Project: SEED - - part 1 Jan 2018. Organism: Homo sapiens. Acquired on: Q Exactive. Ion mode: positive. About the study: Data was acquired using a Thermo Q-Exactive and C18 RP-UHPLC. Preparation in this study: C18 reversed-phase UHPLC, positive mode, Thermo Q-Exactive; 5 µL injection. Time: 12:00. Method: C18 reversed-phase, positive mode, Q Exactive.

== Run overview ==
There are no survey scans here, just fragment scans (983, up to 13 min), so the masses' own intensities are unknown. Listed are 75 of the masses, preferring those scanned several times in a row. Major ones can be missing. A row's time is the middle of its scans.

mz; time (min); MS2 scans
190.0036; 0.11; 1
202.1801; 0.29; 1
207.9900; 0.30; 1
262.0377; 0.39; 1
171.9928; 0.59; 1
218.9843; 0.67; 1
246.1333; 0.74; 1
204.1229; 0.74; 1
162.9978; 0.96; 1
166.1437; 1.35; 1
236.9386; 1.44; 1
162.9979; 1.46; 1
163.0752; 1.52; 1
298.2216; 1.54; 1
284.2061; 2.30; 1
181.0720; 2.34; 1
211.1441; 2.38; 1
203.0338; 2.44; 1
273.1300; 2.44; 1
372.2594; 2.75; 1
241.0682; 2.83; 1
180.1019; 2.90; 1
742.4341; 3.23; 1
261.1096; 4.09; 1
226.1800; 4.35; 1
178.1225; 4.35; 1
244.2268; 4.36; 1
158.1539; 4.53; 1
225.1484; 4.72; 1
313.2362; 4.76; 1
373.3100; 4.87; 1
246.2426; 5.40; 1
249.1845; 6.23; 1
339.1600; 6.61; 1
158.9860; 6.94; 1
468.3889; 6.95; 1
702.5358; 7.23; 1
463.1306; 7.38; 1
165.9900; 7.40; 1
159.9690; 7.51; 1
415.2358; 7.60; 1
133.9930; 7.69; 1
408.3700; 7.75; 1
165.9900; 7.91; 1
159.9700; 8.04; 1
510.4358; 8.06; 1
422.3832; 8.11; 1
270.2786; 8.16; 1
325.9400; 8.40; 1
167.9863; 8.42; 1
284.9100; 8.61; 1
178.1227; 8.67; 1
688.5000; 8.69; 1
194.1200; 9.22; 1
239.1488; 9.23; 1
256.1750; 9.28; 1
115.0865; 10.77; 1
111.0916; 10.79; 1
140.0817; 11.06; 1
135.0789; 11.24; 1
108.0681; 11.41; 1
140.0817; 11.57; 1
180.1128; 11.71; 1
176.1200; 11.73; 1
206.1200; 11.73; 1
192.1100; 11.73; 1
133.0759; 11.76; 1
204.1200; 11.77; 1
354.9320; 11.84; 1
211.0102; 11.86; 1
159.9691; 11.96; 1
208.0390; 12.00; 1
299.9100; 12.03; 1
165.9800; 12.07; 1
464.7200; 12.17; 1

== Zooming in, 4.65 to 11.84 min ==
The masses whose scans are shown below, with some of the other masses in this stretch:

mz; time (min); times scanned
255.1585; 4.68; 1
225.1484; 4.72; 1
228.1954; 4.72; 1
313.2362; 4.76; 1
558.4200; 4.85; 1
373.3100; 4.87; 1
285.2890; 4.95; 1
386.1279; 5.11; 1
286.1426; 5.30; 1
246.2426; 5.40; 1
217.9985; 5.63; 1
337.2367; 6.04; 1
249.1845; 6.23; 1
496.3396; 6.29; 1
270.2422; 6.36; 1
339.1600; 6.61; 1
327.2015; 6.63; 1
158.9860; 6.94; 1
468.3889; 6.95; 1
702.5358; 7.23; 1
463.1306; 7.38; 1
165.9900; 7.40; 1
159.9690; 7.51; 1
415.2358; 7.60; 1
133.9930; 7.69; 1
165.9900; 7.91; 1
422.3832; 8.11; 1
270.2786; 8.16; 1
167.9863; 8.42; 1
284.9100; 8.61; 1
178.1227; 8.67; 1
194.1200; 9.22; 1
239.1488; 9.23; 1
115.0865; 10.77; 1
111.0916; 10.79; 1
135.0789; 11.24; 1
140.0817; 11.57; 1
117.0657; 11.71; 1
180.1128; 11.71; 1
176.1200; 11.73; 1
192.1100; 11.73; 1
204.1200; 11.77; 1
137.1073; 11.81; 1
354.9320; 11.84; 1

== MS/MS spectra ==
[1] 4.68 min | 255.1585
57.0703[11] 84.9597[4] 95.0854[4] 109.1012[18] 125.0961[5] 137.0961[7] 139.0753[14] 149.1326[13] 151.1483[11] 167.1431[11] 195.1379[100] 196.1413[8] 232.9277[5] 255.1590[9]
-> Ion C14H23O4+, likely [M+H]+ of C14H22O4; structure open. Confidence 0.90.
Peak assignments: 57.0703 C4H9+; 95.0854 C7H11+; 109.1012 C8H13+; 125.0961 C8H13O+; 137.0961 C9H13O+; 139.0753 C8H11O2+; 149.1326 C11H17+; 151.1483 C11H19+; 167.1431 C11H19O+; 195.1379 C12H19O2+; 255.1590 C14H23O4+ (precursor)

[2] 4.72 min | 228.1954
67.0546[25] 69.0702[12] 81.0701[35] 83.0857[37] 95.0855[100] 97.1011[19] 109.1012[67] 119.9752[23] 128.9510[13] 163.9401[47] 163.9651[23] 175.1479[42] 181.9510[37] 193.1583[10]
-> The ion is C13H26NO2+. Confidence 1.00.
Peak assignments: 67.0546 C5H7+; 69.0702 C5H9+; 81.0701 C6H9+; 83.0857 C6H11+; 95.0855 C7H11+; 97.1011 C7H13+; 109.1012 C8H13+; 175.1479 C13H19+; 193.1583 C13H21O+

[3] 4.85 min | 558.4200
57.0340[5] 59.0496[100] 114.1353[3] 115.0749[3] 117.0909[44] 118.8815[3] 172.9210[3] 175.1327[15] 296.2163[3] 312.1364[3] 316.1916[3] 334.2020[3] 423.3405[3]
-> C27H56O10, seen as [M+NH4]+; assigned to PPG (9), CC(O)COC(C)COC(C)COC(C)COC(C)COC(C)COC(C)COC(C)COC(C)CO. Confidence 0.97. Likely class: Organooxygen compounds.
Peak assignments: 57.0340 C3H5O+; 59.0496 C3H7O+; 117.0909 C6H13O2+; 175.1327 C9H19O3+
Ranked candidates for C27H56O10 [M+NH4]+: PPG (9), CC(O)COC(C)COC(C)COC(C)COC(C)COC(C)COC(C)COC(C)COC(C)CO, p=0.97; other, p=0.03

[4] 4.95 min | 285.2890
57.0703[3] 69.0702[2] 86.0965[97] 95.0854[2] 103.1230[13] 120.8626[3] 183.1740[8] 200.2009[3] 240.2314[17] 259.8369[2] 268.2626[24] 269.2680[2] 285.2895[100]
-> Ion C17H37N2O+, likely [M+H]+ of C17H36N2O; structure open. Confidence 0.98. Likely class: Fatty Acyls.
Peak assignments: 86.0965 C5H12N+; 103.1230 C5H15N2+; 183.1740 C12H23O+; 240.2314 C15H30NO+; 268.2626 C17H34NO+; 285.2895 C17H37N2O+ (precursor)
Ranked candidates for C17H36N2O [M+H]+: N-(5-aminopentyl)dodecanamide, CCCCCCCCCCCC(=O)NCCCCCN (in silico), p=0.09; 7-amino-N-decylheptanamide, CCCCCCCCCCNC(=O)CCCCCCN, p=0.05; N-(6-aminohexyl)undecanamide, CCCCCCCCCCC(=O)NCCCCCCN, p=0.03; other, p=0.83

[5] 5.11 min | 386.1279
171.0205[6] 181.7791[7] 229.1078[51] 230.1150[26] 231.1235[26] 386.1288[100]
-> Ion C18H20N5O3S+, likely [M+H]+ of C18H19N5O3S; structure open. Confidence 0.96. Likely class: Benzene and substituted derivatives.
Peak assignments: 229.1078 C12H13N4O+; 231.1235 C12H15N4O+; 386.1288 C18H20N5O3S+ (precursor)
Ranked candidates for C18H19N5O3S [M+H]+: Nc1ccc(S(=O)(=O)Nc2nc3ccccc3nc2N2CCOCC2)cc1, p=0.11; other, p=0.89

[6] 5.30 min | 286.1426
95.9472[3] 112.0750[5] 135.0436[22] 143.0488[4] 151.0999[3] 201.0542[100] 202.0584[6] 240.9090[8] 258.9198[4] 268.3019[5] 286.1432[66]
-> C17H19NO3, seen as [M+H]+. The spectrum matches Piperine, O=C(C=CC=Cc1ccc2c(c1)OCO2)N1CCCCC1 (MSI level 2). Isomers are not excluded. Class: Alkaloids and derivatives.
Peak assignments: 112.0750 C6H10NO+ (*C(=O)N1CCCCC1); 135.0436 C8H7O2+; 143.0488 C10H7O+; 201.0542 C12H9O3+ (*C(=O)C=CC=Cc1ccc2c(c1)OCO2); 286.1432 C17H20NO3+ (precursor)

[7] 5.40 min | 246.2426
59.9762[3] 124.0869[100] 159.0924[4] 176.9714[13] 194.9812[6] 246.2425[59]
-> Tentative composition C14H32NO2+.

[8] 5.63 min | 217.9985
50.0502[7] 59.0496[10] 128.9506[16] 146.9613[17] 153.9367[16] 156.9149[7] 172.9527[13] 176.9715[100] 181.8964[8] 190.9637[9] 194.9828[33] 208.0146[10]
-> Reads as inorganic or metal-containing ion. Confidence 0.80.

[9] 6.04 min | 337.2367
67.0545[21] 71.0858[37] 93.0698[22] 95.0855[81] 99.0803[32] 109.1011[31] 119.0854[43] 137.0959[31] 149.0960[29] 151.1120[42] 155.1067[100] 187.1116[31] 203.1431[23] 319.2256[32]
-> The ion is C20H33O4+. Confidence 0.98.
Peak assignments: 67.0545 C5H7+; 71.0858 C5H11+; 93.0698 C7H9+; 95.0855 C7H11+; 99.0803 C6H11O+; 109.1011 C8H13+; 119.0854 C9H11+; 137.0959 C9H13O+; 149.0960 C10H13O+; 151.1120 C10H15O+; 155.1067 C9H15O2+; 203.1431 C14H19O+; 319.2256 C20H31O3+

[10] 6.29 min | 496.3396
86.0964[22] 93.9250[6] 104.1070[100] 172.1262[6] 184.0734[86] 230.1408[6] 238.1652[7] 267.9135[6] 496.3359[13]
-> lysophosphatidylcholine; LPC 16:0; C24H50NO7P; [M+H]+. Branching and the place of the chain on the backbone are not determined.
Peak assignments: 86.0964 C5H12N+; 104.1070 C5H14NO+; 184.0734 C5H15NO4P+; 496.3359 C24H51NO7P+ (precursor)

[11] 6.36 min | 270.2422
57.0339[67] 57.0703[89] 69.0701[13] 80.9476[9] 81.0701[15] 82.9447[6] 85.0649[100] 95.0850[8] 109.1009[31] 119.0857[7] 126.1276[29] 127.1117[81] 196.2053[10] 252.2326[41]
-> The ion is C16H32NO2+. Confidence 0.94.
Peak assignments: 57.0339 C3H5O+; 57.0703 C4H9+; 69.0701 C5H9+; 81.0701 C6H9+; 85.0649 C5H9O+; 95.0850 C7H11+; 109.1009 C8H13+; 119.0857 C9H11+; 126.1276 C8H16N+; 127.1117 C8H15O+; 196.2053 C13H26N+; 252.2326 C16H30NO+

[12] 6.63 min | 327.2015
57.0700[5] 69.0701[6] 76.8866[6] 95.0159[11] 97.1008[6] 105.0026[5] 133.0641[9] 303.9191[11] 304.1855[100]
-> Fragments with one fitting formula: 97.1008 C7H13+, 69.0701 C5H9+.

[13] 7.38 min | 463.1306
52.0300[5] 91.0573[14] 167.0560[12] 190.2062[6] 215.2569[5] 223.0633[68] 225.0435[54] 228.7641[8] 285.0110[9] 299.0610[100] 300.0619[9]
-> Reads as siloxane background ion. Confidence 0.99.

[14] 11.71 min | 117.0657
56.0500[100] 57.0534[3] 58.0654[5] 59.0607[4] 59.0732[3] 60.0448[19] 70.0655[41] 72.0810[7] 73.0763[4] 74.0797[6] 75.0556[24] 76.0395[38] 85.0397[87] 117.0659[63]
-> The ion is C4H9N2O2+. Confidence 1.00.
Peak assignments: 56.0500 C3H6N+; 58.0654 C3H8N+; 60.0448 C2H6NO+; 73.0763 C3H9N2+; 75.0556 C2H7N2O+; 76.0395 C2H6NO2+; 85.0397 C3H5N2O+; 117.0659 C4H9N2O2+ (precursor)

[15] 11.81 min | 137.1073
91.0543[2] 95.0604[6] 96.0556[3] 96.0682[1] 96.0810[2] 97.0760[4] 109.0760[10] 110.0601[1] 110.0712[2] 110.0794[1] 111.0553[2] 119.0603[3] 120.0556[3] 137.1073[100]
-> The ion is C8H13N2+. Confidence 0.98.
Peak assignments: 91.0543 C7H7+; 95.0604 C5H7N2+; 96.0810 C6H10N+; 97.0760 C5H9N2+; 109.0760 C6H9N2+; 137.1073 C8H13N2+ (precursor)
Ranked candidates for C8H12N2 [M+H]+: 2-ethyl-3,5-dimethylpyrazine, CCc1ncc(C)nc1C, p=0.14; 2,3,5,6-Tetramethylpyrazine, Cc1nc(C)c(C)nc1C, p=0.06; 3-Ethyl-2,5-dimethylpyrazine, CCc1nc(C)cnc1C, p=0.06; 2-Isopropyl-5-methylpyrazine, Cc1cnc(C(C)C)cn1, p=0.04; 5-Ethyl-2,3-dimethylpyrazine, CCc1cnc(C)c(C)n1, p=0.03; other, p=0.67

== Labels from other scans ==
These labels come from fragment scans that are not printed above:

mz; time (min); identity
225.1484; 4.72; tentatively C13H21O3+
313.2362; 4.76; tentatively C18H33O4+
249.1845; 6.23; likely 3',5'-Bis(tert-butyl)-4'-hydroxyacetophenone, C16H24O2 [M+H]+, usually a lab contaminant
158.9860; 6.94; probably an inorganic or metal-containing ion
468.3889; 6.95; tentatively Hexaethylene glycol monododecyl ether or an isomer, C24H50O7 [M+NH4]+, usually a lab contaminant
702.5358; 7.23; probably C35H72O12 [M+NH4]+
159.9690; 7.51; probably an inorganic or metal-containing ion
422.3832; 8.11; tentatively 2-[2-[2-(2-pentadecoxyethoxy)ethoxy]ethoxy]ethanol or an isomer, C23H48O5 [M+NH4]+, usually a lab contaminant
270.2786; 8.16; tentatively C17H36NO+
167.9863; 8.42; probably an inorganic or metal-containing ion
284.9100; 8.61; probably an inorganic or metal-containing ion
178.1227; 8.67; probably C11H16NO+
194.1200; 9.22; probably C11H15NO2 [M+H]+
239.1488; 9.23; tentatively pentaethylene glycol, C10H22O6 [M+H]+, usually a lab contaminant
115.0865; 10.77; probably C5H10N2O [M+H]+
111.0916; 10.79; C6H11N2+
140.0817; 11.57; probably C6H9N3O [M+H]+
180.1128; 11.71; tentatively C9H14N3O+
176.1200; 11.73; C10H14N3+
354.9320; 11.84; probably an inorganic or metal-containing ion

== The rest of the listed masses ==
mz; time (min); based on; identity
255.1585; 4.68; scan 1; probably C14H22O4 [M+H]+
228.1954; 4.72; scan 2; C13H26NO2+
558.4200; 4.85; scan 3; PPG (9), C27H56O10 [M+NH4]+, usually a lab contaminant
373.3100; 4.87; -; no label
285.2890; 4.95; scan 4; probably C17H36N2O [M+H]+
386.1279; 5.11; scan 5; probably C18H19N5O3S [M+H]+
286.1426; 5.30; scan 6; putatively Piperine, C17H19NO3 [M+H]+
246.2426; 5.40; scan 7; tentatively C14H32NO2+
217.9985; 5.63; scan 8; probably an inorganic or metal-containing ion
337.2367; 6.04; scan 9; C20H33O4+
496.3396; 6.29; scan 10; LPC 16:0, C24H50NO7P [M+H]+
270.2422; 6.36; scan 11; C16H32NO2+
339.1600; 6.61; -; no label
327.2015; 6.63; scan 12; no label
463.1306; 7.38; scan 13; probably a siloxane background ion
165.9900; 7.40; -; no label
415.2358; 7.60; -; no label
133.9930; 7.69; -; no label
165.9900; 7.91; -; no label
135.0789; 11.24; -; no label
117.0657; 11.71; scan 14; C4H9N2O2+
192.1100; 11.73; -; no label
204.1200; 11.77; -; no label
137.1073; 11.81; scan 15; C8H13N2+